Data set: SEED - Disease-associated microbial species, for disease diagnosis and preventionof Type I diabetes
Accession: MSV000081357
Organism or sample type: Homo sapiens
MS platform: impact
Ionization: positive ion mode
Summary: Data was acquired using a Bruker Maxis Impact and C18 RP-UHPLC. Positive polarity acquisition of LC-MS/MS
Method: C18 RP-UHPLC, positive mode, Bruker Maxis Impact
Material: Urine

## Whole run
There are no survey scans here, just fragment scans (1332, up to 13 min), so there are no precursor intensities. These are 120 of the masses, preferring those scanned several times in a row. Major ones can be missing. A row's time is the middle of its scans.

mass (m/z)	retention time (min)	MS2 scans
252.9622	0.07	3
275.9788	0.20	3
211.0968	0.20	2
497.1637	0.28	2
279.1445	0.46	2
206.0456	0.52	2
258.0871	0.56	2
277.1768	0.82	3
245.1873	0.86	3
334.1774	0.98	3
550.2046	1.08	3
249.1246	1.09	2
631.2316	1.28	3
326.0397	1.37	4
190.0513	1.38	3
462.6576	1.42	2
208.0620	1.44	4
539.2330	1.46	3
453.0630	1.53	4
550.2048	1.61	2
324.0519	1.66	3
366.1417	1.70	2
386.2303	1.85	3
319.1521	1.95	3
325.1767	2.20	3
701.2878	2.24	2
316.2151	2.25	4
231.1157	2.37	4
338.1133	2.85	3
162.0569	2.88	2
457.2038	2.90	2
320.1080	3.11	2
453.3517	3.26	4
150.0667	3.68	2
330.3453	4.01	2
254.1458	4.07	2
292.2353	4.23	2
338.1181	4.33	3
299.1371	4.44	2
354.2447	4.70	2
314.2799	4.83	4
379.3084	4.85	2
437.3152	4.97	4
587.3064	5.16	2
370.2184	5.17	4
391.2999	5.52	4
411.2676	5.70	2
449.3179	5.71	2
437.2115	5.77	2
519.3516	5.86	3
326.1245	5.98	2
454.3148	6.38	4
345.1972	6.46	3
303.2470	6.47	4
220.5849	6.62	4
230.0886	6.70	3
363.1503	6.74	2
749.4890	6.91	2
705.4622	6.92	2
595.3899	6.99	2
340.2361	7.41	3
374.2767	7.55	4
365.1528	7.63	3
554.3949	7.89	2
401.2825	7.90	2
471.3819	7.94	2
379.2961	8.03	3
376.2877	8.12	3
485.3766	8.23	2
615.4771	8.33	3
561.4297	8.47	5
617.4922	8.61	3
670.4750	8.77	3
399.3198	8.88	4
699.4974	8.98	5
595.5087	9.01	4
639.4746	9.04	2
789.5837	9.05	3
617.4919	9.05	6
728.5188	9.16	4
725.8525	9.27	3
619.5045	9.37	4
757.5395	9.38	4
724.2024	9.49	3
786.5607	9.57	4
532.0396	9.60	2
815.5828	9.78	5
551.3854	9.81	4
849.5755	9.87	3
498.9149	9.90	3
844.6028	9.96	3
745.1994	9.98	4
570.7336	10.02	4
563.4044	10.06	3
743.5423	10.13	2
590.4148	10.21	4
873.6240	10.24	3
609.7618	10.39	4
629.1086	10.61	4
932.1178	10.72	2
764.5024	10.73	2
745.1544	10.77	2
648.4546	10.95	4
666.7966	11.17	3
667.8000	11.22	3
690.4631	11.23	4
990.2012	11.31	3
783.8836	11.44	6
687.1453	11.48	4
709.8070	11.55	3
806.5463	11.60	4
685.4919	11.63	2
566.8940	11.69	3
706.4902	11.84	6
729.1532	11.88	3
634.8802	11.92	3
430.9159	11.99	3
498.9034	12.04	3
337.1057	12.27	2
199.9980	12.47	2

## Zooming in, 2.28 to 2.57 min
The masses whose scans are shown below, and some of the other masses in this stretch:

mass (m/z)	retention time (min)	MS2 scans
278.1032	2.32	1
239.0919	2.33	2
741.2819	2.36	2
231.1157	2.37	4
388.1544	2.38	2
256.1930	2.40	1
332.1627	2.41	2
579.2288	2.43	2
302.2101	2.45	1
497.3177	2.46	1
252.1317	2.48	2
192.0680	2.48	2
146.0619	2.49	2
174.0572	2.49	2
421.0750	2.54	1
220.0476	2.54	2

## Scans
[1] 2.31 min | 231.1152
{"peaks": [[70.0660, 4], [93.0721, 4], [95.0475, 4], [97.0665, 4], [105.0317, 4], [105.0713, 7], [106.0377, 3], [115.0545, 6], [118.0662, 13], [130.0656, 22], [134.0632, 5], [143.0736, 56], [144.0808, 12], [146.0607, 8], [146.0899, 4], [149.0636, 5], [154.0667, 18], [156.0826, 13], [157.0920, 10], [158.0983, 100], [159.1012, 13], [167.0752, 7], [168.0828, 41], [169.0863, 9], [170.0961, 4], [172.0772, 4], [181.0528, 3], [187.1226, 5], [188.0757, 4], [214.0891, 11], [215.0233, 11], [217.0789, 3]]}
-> Likely Tetrahydroharman-3-carboxylic acid, CC1NC(C(=O)O)Cc2c1[nH]c1ccccc21 (C13H14N2O2, [M+H]+). Estimated probability 0.85.
Possible structures for C13H14N2O2 [M+H]+ (probability):
  Tetrahydroharman-3-carboxylic acid, CC1NC(C(=O)O)Cc2c1[nH]c1ccccc21, p=0.85
  other, p=0.15
Peak formulas, by exact mass:
  m/z 187.1226 C12H15N2+ (loss of CO2)
  m/z 172.0772 C11H10NO+ (loss of C2H5NO)
  m/z 168.0828 C12H10N+ (loss of CH5NO2)
  m/z 158.0983 C11H12N+ (loss of C2H3NO2)
  m/z 156.0826 C11H10N+ (loss of C2H5NO2)
  m/z 154.0667 C11H8N+ (loss of C2H7NO2)
  m/z 146.0607 C9H8NO+ (loss of C4H7NO)
  m/z 144.0808 C10H10N+ (loss of C3H5NO2)
  m/z 130.0656 C9H8N+ indolylmethyl (quinolinium)
  m/z 118.0662 C8H8N+ (loss of C5H7NO2)
  m/z 115.0545 C9H7+ (loss of C4H8N2O2)
  m/z 105.0713 C8H9+ (loss of C5H6N2O2)
  m/z 105.0317 C7H5O+ (loss of C6H10N2O)

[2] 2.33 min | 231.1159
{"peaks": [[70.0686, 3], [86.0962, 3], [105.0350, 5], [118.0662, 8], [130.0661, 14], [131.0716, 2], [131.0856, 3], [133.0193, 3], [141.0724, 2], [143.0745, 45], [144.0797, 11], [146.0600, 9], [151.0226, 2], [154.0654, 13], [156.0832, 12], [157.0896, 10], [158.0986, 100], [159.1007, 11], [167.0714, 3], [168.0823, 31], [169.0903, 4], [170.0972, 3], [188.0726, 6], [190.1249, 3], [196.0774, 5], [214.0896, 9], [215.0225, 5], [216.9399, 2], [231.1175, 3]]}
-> Ion formula C13H15N2O2+; adduct and structure open.

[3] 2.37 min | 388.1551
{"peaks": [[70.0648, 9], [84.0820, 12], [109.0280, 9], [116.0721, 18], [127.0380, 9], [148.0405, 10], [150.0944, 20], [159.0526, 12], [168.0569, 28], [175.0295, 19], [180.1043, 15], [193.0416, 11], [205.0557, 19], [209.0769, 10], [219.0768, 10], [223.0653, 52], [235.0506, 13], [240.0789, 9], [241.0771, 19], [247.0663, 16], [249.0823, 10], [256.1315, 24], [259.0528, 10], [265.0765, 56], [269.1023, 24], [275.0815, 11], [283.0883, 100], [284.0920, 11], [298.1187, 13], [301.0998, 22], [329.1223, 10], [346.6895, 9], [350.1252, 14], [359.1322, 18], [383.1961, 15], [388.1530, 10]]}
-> By mass alone: 116.0721 C5H10NO2+, 84.0820 C5H10N+, 70.0648 C4H8N+. Formula candidates: C21H23FNO5+ 0.34.

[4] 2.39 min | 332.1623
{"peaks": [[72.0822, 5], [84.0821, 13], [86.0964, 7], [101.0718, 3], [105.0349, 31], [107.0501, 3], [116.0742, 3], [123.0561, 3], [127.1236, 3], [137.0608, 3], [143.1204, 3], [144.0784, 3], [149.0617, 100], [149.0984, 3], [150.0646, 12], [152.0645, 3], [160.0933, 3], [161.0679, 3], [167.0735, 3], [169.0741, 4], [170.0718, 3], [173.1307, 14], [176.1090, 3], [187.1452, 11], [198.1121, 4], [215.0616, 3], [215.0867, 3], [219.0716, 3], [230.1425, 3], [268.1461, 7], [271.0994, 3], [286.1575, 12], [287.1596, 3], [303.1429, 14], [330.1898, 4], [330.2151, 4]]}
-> Best ion formula, uncertain: C16H27ClNO4+. This spectrum alone may not be enough to confirm it. Estimated probability 0.63.
Possible structures for C16H23ClO4 [M+NH4]+ (probability):
  O=C(OCCOCCOCCCCCCl)c1ccccc1 (in silico), p=0.12
  other, p=0.88
Peak formulas, by exact mass:
  m/z 286.1575 C15H25ClNO2+ (loss of CH2O2)
  m/z 268.1461 C15H23ClNO+ (loss of CH2O2 + H2O)
  m/z 173.1307 C13H17+
  m/z 149.0617 C9H9O2+
  m/z 105.0349 C7H5O+

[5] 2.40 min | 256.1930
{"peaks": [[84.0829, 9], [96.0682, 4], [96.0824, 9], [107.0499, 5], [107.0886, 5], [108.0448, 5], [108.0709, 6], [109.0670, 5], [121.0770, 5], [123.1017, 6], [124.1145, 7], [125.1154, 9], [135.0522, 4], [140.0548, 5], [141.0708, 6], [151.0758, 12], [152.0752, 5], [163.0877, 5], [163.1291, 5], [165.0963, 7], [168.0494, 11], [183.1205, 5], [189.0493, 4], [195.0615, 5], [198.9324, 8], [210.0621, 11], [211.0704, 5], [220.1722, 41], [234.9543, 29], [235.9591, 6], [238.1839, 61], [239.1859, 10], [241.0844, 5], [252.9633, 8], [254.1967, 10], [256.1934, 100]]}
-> Ion formula C14H26NO3+; adduct and structure open. A better scan would help confirm this.

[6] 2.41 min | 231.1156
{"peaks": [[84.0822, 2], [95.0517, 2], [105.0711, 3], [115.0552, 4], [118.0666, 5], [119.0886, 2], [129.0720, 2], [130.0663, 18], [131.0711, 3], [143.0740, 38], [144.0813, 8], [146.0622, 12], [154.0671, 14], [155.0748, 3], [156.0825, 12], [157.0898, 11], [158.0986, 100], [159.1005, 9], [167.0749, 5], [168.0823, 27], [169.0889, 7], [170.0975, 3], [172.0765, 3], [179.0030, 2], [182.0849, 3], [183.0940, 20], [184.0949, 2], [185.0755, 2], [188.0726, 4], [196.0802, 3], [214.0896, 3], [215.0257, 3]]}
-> Ion formula C13H15N2O2+; adduct and structure open. Estimated probability 0.95.
Peak formulas, by exact mass:
  m/z 188.0726 C11H10NO2+ (loss of C2H5N)
  m/z 183.0940 C12H11N2+ (loss of CH4O2)
  m/z 168.0823 C12H10N+ (loss of CH5NO2)
  m/z 156.0825 C11H10N+ (loss of C2H5NO2)
  m/z 154.0671 C11H8N+ (loss of C2H7NO2)
  m/z 144.0813 C10H10N+ (loss of C3H5NO2)
  m/z 130.0663 C9H8N+ (loss of C4H7NO2)
  m/z 118.0666 C8H8N+ (loss of C5H7NO2)

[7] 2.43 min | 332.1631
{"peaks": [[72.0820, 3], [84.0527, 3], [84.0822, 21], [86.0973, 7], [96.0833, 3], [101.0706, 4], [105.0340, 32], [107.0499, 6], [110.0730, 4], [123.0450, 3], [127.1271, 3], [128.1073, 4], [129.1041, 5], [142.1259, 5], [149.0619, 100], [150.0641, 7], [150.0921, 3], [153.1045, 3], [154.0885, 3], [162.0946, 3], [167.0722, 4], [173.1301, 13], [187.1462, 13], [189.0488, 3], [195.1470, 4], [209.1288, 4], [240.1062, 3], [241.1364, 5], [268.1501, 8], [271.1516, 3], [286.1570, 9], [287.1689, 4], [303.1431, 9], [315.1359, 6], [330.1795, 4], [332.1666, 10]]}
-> Best ion formula, uncertain: C16H27ClNO4+. This spectrum alone may not be enough to confirm it. Estimated probability 0.54.
Peak formulas, by exact mass:
  m/z 332.1666 precursor
  m/z 315.1359 C16H24ClO4+ (loss of NH3)
  m/z 286.1570 C15H25ClNO2+ (loss of CH2O2)
  m/z 241.1364 C14H22ClO+ (loss of C2H5NO3)
  m/z 187.1462 C14H19+
  m/z 107.0499 C7H7O+
  m/z 105.0340 C7H5O+

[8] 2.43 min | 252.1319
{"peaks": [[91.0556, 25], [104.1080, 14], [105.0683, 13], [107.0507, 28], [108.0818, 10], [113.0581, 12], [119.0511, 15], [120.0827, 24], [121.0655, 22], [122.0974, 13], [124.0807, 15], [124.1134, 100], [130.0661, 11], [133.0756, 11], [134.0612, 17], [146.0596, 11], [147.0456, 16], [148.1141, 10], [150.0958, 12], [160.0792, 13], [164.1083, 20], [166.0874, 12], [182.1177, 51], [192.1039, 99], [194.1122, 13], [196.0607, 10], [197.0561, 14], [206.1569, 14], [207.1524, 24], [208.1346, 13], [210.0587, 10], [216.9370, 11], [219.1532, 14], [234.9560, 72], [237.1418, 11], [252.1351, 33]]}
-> By mass alone: 124.1134 C8H14N+, 122.0974 C8H12N+, 108.0818 C7H10N+, 104.1080 C5H14NO+.

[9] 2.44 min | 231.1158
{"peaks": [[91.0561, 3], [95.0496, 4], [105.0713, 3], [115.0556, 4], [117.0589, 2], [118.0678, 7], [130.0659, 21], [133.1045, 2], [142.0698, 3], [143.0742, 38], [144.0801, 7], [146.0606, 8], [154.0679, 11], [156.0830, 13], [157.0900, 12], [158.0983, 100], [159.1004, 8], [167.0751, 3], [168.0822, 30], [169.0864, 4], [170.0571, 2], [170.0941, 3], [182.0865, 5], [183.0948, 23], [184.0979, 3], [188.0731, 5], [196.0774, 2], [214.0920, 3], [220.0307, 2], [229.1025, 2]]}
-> Tentatively Tetrahydroharman-3-carboxylic acid, CC1NC(C(=O)O)Cc2c1[nH]c1ccccc21 (C13H14N2O2, [M+H]+). A better scan would help confirm this. Estimated probability 0.63.
Possible structures for C13H14N2O2 [M+H]+ (probability):
  Tetrahydroharman-3-carboxylic acid, CC1NC(C(=O)O)Cc2c1[nH]c1ccccc21, p=0.63
  CC1NCC(C(=O)O)c2c1[nH]c1ccccc21, p=0.06
  other, p=0.31
Peak formulas, by exact mass:
  m/z 168.0822 C12H10N+ (loss of CH5NO2)
  m/z 158.0983 C11H12N+ (loss of C2H3NO2)
  m/z 146.0606 C9H8NO+ (loss of C4H7NO)
  m/z 130.0659 C9H8N+ (loss of C4H7NO2)
  m/z 95.0496 C6H7O+ (loss of C7H8N2O)

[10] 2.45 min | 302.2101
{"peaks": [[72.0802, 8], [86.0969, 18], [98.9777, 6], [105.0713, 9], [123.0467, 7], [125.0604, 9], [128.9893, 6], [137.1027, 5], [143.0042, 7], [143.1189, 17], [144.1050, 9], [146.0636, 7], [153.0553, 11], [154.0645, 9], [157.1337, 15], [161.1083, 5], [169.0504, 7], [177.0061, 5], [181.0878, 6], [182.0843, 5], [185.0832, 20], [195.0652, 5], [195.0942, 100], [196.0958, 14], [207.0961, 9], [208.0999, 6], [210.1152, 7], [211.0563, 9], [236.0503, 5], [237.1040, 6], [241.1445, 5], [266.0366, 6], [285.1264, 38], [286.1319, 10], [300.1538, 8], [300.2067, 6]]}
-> By mass alone: 86.0969 C5H12N+, 72.0802 C4H10N+. Commonly read as 86.0969 (leucine or isoleucine immonium), though other structures fit.

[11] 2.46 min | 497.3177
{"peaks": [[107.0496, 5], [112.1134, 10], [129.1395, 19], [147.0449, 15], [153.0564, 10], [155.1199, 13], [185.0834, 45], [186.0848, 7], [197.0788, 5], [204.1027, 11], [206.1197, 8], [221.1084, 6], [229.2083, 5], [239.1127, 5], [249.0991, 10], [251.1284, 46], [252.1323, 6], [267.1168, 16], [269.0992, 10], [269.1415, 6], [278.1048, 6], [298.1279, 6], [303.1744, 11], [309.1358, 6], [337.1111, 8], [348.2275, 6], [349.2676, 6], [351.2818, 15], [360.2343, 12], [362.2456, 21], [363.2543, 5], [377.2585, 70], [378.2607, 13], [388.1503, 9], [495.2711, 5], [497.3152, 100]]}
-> By mass alone: 155.1199 C8H15N2O+, 129.1395 C7H17N2+, 112.1134 C7H14N+. Formula candidates: C26H46N2O5P+ 0.18; C25H45N4O4S+ 0.13; C26H45N2O7+ 0.11.

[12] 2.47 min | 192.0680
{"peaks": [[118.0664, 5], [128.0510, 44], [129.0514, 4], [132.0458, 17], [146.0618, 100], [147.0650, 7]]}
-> Tentatively (2-oxo-2,3-dihydro-1H-indol-3-yl)acetic acid, O=C(O)CC1C(O)=Nc2ccccc21 (C10H9NO3, [M+H]+). A better scan would help confirm this. Estimated probability 0.64.
Possible structures for C10H9NO3 [M+H]+ (probability):
  (2-oxo-2,3-dihydro-1H-indol-3-yl)acetic acid, O=C(O)CC1C(O)=Nc2ccccc21, p=0.64
  other, p=0.36
Peak formulas, by exact mass:
  m/z 146.0618 C9H8NO+ (loss of CH2O2)
  m/z 132.0458 C8H6NO+ (loss of C2H4O2)
  m/z 128.0510 C9H6N+ (loss of CH2O2 + H2O)
  m/z 118.0664 C8H8N+ (loss of C2H2O3)

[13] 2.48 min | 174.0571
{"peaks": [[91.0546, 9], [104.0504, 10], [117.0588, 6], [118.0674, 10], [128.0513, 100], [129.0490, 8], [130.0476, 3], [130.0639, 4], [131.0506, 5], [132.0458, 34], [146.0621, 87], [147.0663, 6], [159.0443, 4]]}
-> Comes out with scan 12, and together they fit one molecule, C10H9NO3, as [M+H]+ there and [M+H-H2O]+ here. From this scan alone: Best ion formula, uncertain: C7H12NO2S+. Estimated probability 0.51.
Possible structures for C7H13NO3S [M+H-H2O]+ (probability):
  N-acetyl-dl-methionine, CSCCC(NC(C)=O)C(=O)O, p=0.21
  other, p=0.79
Peak formulas, by exact mass:
  m/z 146.0621 C6H12NOS+ (loss of CO)
  m/z 128.0513 C6H10NS+ (loss of CH2O2)
  m/z 118.0674 C5H12NS+ (loss of C2O2)
  m/z 104.0504 C7H6N+
  m/z 91.0546 C7H7+

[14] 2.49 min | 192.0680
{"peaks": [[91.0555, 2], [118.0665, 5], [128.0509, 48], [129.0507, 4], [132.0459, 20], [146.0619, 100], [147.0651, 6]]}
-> Likely (2-oxo-2,3-dihydro-1H-indol-3-yl)acetic acid, O=C(O)CC1C(O)=Nc2ccccc21 (C10H9NO3, [M+H]+). Estimated probability 0.76. Likely class: Indoles and derivatives. A better scan would help confirm this.
Possible structures for C10H9NO3 [M+H]+ (probability):
  (2-oxo-2,3-dihydro-1H-indol-3-yl)acetic acid, O=C(O)CC1C(O)=Nc2ccccc21, p=0.76
  other, p=0.24
Peak formulas, by exact mass:
  m/z 146.0619 C9H8NO+ (loss of CH2O2)
  m/z 132.0459 C8H6NO+ from *C1C(O)=Nc2ccccc21
  m/z 128.0509 C9H6N+ (loss of CH2O2 + H2O)
  m/z 118.0665 C8H8N+ (loss of C2H2O3)

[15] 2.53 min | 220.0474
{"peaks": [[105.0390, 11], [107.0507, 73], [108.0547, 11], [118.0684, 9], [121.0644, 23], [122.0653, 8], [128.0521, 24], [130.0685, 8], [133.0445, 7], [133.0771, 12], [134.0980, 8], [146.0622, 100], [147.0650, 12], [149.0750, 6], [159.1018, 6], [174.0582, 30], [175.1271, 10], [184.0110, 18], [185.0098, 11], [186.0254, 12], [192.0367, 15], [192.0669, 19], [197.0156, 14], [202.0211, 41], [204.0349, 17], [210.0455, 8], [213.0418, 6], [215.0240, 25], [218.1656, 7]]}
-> Probably not a sample metabolite as such: calcium adduct ion, CaC10H14NS+. Estimated probability 0.60.

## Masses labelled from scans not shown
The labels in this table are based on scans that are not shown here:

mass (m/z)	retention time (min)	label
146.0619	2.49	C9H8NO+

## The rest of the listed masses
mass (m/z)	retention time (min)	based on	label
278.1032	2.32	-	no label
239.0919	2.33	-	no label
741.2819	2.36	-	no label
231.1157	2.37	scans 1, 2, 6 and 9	likely Tetrahydroharman-3-carboxylic acid, C13H14N2O2 [M+H]+
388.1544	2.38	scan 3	no label
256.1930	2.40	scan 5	probably C14H26NO3+
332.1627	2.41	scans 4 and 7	tentatively C16H27ClNO4+
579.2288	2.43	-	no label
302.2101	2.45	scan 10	no label
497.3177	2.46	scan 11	no label
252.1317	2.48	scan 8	no label
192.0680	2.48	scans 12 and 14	likely (2-oxo-2,3-dihydro-1H-indol-3-yl)acetic acid, C10H9NO3 [M+H]+
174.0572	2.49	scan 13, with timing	tentatively C7H12NO2S+, though it may just be [M+H-H2O]+ of the molecule that gives 192.0680 (likely (2-oxo-2,3-dihydro-1H-indol-3-yl)acetic acid)
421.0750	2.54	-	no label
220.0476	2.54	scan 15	probably a calcium adduct ion